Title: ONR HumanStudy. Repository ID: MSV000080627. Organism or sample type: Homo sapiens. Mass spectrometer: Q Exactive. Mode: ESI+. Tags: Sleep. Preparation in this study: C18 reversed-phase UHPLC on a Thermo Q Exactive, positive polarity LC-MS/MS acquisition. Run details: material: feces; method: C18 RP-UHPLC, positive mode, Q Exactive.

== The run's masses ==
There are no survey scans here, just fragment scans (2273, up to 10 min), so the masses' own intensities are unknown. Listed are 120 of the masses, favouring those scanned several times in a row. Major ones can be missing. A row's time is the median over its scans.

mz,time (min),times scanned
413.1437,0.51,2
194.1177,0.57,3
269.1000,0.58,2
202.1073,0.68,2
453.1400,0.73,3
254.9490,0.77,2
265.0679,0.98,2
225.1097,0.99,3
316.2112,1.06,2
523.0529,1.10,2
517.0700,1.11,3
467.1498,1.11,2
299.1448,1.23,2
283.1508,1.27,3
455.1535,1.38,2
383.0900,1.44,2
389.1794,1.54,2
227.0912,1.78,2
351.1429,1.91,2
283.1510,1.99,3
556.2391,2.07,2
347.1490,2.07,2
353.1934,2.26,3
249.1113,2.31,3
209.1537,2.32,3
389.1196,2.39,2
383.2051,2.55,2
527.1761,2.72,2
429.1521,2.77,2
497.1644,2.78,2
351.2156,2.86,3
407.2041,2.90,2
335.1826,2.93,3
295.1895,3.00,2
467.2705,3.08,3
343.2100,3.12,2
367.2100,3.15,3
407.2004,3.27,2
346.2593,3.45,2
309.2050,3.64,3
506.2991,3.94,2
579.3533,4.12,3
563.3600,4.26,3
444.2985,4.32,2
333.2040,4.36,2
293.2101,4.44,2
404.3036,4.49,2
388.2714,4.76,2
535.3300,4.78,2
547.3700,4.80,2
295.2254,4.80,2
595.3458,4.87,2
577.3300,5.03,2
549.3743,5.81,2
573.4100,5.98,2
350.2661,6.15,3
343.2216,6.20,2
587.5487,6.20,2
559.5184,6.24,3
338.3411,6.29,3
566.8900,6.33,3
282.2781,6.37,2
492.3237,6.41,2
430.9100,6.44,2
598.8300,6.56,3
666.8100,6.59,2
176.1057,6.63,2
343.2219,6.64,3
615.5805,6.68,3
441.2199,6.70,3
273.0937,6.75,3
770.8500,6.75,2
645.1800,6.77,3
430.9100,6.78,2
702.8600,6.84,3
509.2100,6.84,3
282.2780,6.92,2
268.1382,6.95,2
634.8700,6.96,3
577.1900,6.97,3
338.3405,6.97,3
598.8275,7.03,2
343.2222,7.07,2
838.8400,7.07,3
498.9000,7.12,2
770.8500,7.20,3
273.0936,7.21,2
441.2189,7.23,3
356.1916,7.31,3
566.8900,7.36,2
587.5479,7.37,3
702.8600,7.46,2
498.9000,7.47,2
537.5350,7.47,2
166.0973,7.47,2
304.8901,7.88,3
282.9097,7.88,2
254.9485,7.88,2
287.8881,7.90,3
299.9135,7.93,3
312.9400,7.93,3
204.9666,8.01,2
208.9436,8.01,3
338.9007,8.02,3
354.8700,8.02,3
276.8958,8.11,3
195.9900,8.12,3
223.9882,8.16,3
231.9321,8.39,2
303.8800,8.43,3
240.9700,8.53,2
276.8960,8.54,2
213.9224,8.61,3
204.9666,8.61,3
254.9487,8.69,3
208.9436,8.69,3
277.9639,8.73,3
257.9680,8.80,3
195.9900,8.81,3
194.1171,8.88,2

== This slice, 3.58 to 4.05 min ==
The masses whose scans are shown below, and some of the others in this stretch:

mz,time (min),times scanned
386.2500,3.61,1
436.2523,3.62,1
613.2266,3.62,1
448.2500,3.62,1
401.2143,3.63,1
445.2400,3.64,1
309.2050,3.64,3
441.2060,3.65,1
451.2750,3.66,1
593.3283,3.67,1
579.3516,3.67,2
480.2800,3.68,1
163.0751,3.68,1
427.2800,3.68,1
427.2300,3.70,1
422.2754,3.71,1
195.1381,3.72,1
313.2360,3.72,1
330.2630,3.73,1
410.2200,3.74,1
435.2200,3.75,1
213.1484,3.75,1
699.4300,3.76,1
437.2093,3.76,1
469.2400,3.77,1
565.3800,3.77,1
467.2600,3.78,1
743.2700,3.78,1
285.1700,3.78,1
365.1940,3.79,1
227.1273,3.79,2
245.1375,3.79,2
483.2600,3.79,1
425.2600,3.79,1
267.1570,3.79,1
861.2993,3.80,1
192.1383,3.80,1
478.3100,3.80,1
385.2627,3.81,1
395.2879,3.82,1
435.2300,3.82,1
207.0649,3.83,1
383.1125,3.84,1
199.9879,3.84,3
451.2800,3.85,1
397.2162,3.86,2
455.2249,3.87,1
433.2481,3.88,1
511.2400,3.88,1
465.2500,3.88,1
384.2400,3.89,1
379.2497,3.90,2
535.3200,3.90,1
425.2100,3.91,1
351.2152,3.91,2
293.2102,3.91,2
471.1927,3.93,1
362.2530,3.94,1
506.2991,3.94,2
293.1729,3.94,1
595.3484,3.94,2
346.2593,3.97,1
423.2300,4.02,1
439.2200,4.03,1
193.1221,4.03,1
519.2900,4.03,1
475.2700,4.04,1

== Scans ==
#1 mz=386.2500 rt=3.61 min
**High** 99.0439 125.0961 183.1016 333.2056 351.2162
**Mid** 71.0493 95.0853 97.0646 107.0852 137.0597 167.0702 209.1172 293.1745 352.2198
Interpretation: C20H36NO6+; most likely C20H32O6 as [M+NH4]+. No structure assigned. Estimated probability 0.92.
Annotated peaks: m/z 71.0493 C4H7O+ | m/z 95.0853 C7H11+ | m/z 97.0646 C6H9O+ | m/z 99.0439 C5H7O2+ | m/z 107.0852 C8H11+ | m/z 137.0597 C8H9O2+ | m/z 167.0702 C9H11O3+ | m/z 183.1016 C10H15O3+ | m/z 209.1172 C12H17O3+ | m/z 293.1745 C17H25O4+ | m/z 333.2056 C20H29O4+ | m/z 351.2162 C20H31O5+

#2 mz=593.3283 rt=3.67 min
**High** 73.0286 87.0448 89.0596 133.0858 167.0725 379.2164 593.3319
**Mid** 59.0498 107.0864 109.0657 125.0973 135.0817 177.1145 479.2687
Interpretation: Small ions: 107.0864 C8H11+, 89.0596 C4H9O2+, 87.0448 C4H7O2+, 73.0286 C3H5O2+, 59.0498 C3H7O+. No formula scored well. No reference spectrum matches.

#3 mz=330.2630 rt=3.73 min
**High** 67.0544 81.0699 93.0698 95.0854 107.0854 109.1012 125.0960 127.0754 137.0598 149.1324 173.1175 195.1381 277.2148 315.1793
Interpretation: Small ions: 109.1012 C8H13+, 93.0698 C7H9+, 81.0699 C6H9+, 67.0544 C5H7+. Candidate ion formulas, none certain: C18H36NO4+, score 0.35. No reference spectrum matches.

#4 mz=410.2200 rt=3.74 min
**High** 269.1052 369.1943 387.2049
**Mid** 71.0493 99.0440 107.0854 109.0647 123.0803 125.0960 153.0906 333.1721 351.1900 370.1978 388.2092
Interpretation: Small ions: 107.0854 C8H11+. No formula scored well. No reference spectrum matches.

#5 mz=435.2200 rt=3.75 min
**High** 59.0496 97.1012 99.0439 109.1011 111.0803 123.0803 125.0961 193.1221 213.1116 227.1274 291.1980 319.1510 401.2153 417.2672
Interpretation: Small ions: 109.1011 C8H13+, 97.1012 C7H13+, 59.0496 C3H7O+. Candidate ion formulas, none certain: C24H35O5S+, score 0.29; C20H35O10+, score 0.16. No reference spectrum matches.

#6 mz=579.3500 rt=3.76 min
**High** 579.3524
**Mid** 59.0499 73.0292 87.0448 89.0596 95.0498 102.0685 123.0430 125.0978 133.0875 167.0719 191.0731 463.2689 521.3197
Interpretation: Small ions: 89.0596 C4H9O2+, 87.0448 C4H7O2+, 73.0292 C3H5O2+, 59.0499 C3H7O+. No formula scored well. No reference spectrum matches.

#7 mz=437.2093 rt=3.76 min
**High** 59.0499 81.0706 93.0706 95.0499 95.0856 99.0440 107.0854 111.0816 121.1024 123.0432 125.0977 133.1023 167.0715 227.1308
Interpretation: Small ions: 121.1024 C9H13+, 111.0816 C7H11O+, 95.0856 C7H11+, 93.0706 C7H9+, 81.0706 C6H9+, 59.0499 C3H7O+. No formula scored well. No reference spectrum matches.

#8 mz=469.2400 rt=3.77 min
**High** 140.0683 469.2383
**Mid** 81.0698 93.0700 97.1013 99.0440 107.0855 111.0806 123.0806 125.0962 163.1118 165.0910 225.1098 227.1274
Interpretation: Small ions: 107.0855 C8H11+, 97.1013 C7H13+, 93.0700 C7H9+, 81.0698 C6H9+. No formula scored well. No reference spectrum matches.

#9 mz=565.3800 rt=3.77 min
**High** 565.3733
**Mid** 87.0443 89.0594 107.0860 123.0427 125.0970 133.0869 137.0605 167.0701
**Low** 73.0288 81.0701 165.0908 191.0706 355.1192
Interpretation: Small ions: 107.0860 C8H11+, 89.0594 C4H9O2+, 87.0443 C4H7O2+, 81.0701 C6H9+, 73.0288 C3H5O2+. No formula scored well. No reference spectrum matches.

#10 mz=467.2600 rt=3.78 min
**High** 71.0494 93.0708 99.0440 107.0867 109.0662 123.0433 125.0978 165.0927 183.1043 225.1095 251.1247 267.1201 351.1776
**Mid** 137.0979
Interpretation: Small ions: 109.0662 C7H9O+, 107.0867 C8H11+, 93.0708 C7H9+. No formula scored well. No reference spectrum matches.

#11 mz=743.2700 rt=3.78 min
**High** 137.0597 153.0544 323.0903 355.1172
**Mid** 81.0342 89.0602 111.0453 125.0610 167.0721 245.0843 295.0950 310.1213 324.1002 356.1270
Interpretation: Tentative composition C41H43O13+. Another ion of the same compound would help confirm this. Estimated probability 0.61.
Annotated peaks: m/z 81.0342 C5H5O+ | m/z 89.0602 C4H9O2+ | m/z 111.0453 C6H7O2+ | m/z 125.0610 C7H9O2+ | m/z 137.0597 C8H9O2+ | m/z 153.0544 C8H9O3+ | m/z 245.0843 C7H17O9+ | m/z 295.0950 C18H15O4+ | m/z 323.0903 C19H15O5+ | m/z 355.1172 C20H19O6+

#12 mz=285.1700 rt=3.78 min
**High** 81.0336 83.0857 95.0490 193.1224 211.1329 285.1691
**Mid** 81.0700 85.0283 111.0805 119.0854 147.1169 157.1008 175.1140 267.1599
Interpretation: C15H25O5+; most likely C15H24O5 as [M+H]+. No structure assigned. Estimated probability 0.72. Likely class: Fatty Acyls.
Candidates for C15H24O5 [M+H]+, with the chance of each: O=C(CCCCCCCc1ccco1)OCC(O)CO (in silico) 11% | CCC=CCC1C(=O)CCC1CC(=O)OCC(O)CO 10% | not listed 79%
Annotated peaks: m/z 81.0336 C5H5O+ | m/z 81.0700 C6H9+ | m/z 83.0857 C6H11+ | m/z 85.0283 C4H5O2+ | m/z 95.0490 C6H7O+ | m/z 111.0805 C7H11O+ | m/z 119.0854 C9H11+ | m/z 147.1169 C11H15+ | m/z 157.1008 C12H13+ | m/z 193.1224 C12H17O2+ | m/z 211.1329 C12H19O3+ | m/z 267.1599 C15H23O4+ | m/z 285.1691 C15H25O5+ (precursor)

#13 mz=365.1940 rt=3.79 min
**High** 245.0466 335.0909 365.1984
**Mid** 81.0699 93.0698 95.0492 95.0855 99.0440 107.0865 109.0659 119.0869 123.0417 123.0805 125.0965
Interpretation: Tentative composition C20H29O6+. This scan alone may not settle the call. Estimated probability 0.71.
Annotated peaks: m/z 81.0699 C6H9+ | m/z 93.0698 C7H9+ | m/z 95.0492 C6H7O+ | m/z 95.0855 C7H11+ | m/z 99.0440 C5H7O2+ | m/z 107.0865 C8H11+ | m/z 109.0659 C7H9O+ | m/z 119.0869 C9H11+ | m/z 123.0805 C8H11O+ | m/z 365.1984 C20H29O6+ (precursor)

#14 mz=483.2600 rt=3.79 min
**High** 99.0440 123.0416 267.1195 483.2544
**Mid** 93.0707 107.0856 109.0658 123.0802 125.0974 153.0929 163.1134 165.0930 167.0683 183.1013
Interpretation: Small ions: 109.0658 C7H9O+, 107.0856 C8H11+, 93.0707 C7H9+. No formula scored well. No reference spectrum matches.

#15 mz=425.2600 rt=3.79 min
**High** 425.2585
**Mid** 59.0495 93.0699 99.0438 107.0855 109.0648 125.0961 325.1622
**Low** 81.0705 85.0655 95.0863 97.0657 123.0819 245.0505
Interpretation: Small ions: 123.0819 C8H11O+, 107.0855 C8H11+, 95.0863 C7H11+, 93.0699 C7H9+, 81.0705 C6H9+, 59.0495 C3H7O+. No formula scored well. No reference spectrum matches.

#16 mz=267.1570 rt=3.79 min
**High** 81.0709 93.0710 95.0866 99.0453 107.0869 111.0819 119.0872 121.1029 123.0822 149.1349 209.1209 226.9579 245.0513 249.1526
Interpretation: The ion is C15H23O4+. This scan alone may not settle the call. Estimated probability 0.97.
Candidates for C15H22O4 [M+H]+, with the chance of each: CC1=COC2OC3(C)CCC4C(C)CCC1C24OO3 12% | not listed 88%
Annotated peaks: m/z 81.0709 C6H9+ | m/z 93.0710 C7H9+ | m/z 95.0866 C7H11+ | m/z 99.0453 C5H7O2+ | m/z 107.0869 C8H11+ | m/z 111.0819 C7H11O+

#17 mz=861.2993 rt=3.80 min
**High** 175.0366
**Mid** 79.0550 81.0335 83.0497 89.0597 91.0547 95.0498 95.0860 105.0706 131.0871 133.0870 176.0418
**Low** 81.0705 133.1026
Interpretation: Small ions: 105.0706 C8H9+, 95.0860 C7H11+, 91.0547 C7H7+, 89.0597 C4H9O2+, 79.0550 C6H7+. No formula scored well. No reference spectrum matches.

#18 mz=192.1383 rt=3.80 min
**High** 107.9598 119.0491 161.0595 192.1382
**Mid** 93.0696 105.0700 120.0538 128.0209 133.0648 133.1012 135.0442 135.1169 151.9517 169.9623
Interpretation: The ion is C12H18NO+. This scan alone may not settle the call. Estimated probability 0.94.
Annotated peaks: m/z 93.0696 C7H9+ | m/z 105.0700 C8H9+ | m/z 119.0491 C8H7O+ | m/z 133.0648 C9H9O+ | m/z 133.1012 C10H13+ | m/z 135.1169 C10H15+ | m/z 192.1382 C12H18NO+ (precursor)

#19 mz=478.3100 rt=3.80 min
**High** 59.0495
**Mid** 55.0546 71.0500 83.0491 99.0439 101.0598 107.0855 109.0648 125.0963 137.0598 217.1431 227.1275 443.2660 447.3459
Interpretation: Small ions: 107.0855 C8H11+, 59.0495 C3H7O+, 55.0546 C4H7+. No formula scored well. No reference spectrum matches.

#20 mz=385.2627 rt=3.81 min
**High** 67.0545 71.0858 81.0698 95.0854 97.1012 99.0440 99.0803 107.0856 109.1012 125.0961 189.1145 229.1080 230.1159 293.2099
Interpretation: Tentative composition C21H37O6+. Estimated probability 0.56.
Annotated peaks: m/z 67.0545 C5H7+ | m/z 71.0858 C5H11+ | m/z 81.0698 C6H9+ | m/z 95.0854 C7H11+ | m/z 97.1012 C7H13+ | m/z 99.0440 C5H7O2+ | m/z 99.0803 C6H11O+ | m/z 107.0856 C8H11+ | m/z 109.1012 C8H13+ | m/z 229.1080 C11H17O5+ | m/z 293.2099 C18H29O3+

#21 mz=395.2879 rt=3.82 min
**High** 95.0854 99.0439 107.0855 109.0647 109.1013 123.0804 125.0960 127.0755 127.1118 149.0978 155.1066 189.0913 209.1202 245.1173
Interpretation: Tentative composition C22H39N2O4+. This scan alone may not settle the call. Estimated probability 0.59.
Annotated peaks: m/z 95.0854 C7H11+ | m/z 99.0439 C5H7O2+ | m/z 107.0855 C8H11+ | m/z 109.0647 C7H9O+ | m/z 109.1013 C8H13+ | m/z 123.0804 C8H11O+ | m/z 127.0755 C7H11O2+ | m/z 127.1118 C8H15O+ | m/z 155.1066 C9H15O2+ | m/z 189.0913 C12H13O2+

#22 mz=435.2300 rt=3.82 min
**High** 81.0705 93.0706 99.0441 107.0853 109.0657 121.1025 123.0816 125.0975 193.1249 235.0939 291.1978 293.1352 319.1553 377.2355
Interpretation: Small ions: 123.0816 C8H11O+, 121.1025 C9H13+, 93.0706 C7H9+, 81.0705 C6H9+. No formula scored well. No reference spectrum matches.

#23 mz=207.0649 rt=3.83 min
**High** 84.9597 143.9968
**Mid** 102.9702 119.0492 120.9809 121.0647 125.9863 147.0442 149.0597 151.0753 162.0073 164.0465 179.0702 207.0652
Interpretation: Tentative composition C11H11O4+. Some main peaks are unassigned, so the spectrum may be mixed.

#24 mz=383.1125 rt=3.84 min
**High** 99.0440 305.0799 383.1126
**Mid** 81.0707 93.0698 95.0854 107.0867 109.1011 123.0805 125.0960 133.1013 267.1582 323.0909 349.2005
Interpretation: C21H19O7+; most likely C21H18O7 as [M+H]+. No structure assigned. Estimated probability 0.75.
Annotated peaks: m/z 81.0707 C6H9+ | m/z 93.0698 C7H9+ | m/z 95.0854 C7H11+ | m/z 99.0440 C5H7O2+ | m/z 107.0867 C8H11+ | m/z 123.0805 C8H11O+ | m/z 133.1013 C10H13+ | m/z 305.0799 C19H13O4+ | m/z 323.0909 C19H15O5+ | m/z 383.1126 C21H19O7+ (precursor)

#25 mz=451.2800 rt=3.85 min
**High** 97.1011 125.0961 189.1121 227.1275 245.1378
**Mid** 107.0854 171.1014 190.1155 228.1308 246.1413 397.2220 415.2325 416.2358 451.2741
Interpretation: Small ions: 97.1011 C7H13+. No formula scored well. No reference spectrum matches.

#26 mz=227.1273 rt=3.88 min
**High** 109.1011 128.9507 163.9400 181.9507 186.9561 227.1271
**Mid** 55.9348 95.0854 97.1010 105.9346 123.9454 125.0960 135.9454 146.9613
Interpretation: The ion is C12H19O4+. This scan alone may not settle the call. Some main peaks are unassigned, so the spectrum may be mixed.

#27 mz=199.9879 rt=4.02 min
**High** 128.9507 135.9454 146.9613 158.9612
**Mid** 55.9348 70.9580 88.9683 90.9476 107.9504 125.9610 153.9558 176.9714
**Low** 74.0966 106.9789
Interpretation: Reads as inorganic or metal-containing ion. Estimated probability 0.80.

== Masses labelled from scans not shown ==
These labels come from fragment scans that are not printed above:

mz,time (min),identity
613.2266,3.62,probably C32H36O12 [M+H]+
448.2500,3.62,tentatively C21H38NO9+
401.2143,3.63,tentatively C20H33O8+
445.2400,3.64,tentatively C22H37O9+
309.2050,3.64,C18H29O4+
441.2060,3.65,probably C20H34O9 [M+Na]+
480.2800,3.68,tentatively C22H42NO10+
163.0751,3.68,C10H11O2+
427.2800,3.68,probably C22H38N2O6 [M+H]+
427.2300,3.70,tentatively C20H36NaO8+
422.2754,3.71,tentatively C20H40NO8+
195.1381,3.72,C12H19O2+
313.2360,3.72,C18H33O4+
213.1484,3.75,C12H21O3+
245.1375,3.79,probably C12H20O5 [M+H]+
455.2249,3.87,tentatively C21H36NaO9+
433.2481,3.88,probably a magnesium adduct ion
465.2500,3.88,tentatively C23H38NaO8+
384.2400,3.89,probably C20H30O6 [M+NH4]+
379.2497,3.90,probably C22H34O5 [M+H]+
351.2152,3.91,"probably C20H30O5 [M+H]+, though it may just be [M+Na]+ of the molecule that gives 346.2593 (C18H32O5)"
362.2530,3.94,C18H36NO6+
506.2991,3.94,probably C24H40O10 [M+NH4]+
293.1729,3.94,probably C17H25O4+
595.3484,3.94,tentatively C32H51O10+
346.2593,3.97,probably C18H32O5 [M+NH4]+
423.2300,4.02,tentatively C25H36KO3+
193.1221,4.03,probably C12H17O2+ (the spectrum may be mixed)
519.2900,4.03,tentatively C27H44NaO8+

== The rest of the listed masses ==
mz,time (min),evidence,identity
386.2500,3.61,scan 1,probably C20H32O6 [M+NH4]+
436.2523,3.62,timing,probably [M+NH4]+ of the molecule that gives 441.2060 (C20H34O9)
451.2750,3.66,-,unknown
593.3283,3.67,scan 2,unknown
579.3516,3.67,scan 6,unknown
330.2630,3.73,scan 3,unknown
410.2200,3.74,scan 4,unknown
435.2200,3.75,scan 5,unknown
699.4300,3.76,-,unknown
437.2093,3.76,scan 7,unknown
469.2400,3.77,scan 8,unknown
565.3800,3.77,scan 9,unknown
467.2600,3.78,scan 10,unknown
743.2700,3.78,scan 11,tentatively C41H43O13+
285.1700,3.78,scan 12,probably C15H24O5 [M+H]+
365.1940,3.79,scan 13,tentatively C20H29O6+
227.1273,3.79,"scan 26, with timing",probably [M+H-H2O]+ of the molecule that gives 245.1375 (C12H20O5)
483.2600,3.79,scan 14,unknown
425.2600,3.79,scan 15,unknown
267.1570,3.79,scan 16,probably C15H23O4+
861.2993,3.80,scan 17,unknown
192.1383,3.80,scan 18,probably C12H18NO+
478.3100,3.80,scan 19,unknown
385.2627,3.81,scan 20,tentatively C21H37O6+
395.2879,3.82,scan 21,tentatively C22H39N2O4+
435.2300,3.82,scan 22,unknown
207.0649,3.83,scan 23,tentatively C11H11O4+ (the spectrum may be mixed)
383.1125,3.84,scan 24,probably C21H18O7 [M+H]+
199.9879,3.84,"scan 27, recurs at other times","probably an inorganic or metal-containing ion (perhaps background, or a peak's tail)"
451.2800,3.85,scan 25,unknown
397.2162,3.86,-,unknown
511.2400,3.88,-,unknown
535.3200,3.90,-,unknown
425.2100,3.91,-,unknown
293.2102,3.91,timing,probably [M+H-2H2O]+ of the molecule that gives 346.2593 (C18H32O5)
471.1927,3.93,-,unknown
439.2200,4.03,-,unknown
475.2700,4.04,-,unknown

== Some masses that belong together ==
- At 3.65 min, 2 masses probably come from one molecule, C20H34O9: 441.2060 [M+Na]+ and 436.2523 [M+NH4]+.
- At 3.79 min, 2 masses probably come from one molecule, C12H20O5: 245.1375 [M+H]+ and 227.1273 [M+H-H2O]+.
- At 3.97 min, 2 masses probably come from one molecule, C18H32O5: 346.2593 [M+NH4]+ and 293.2102 [M+H-2H2O]+.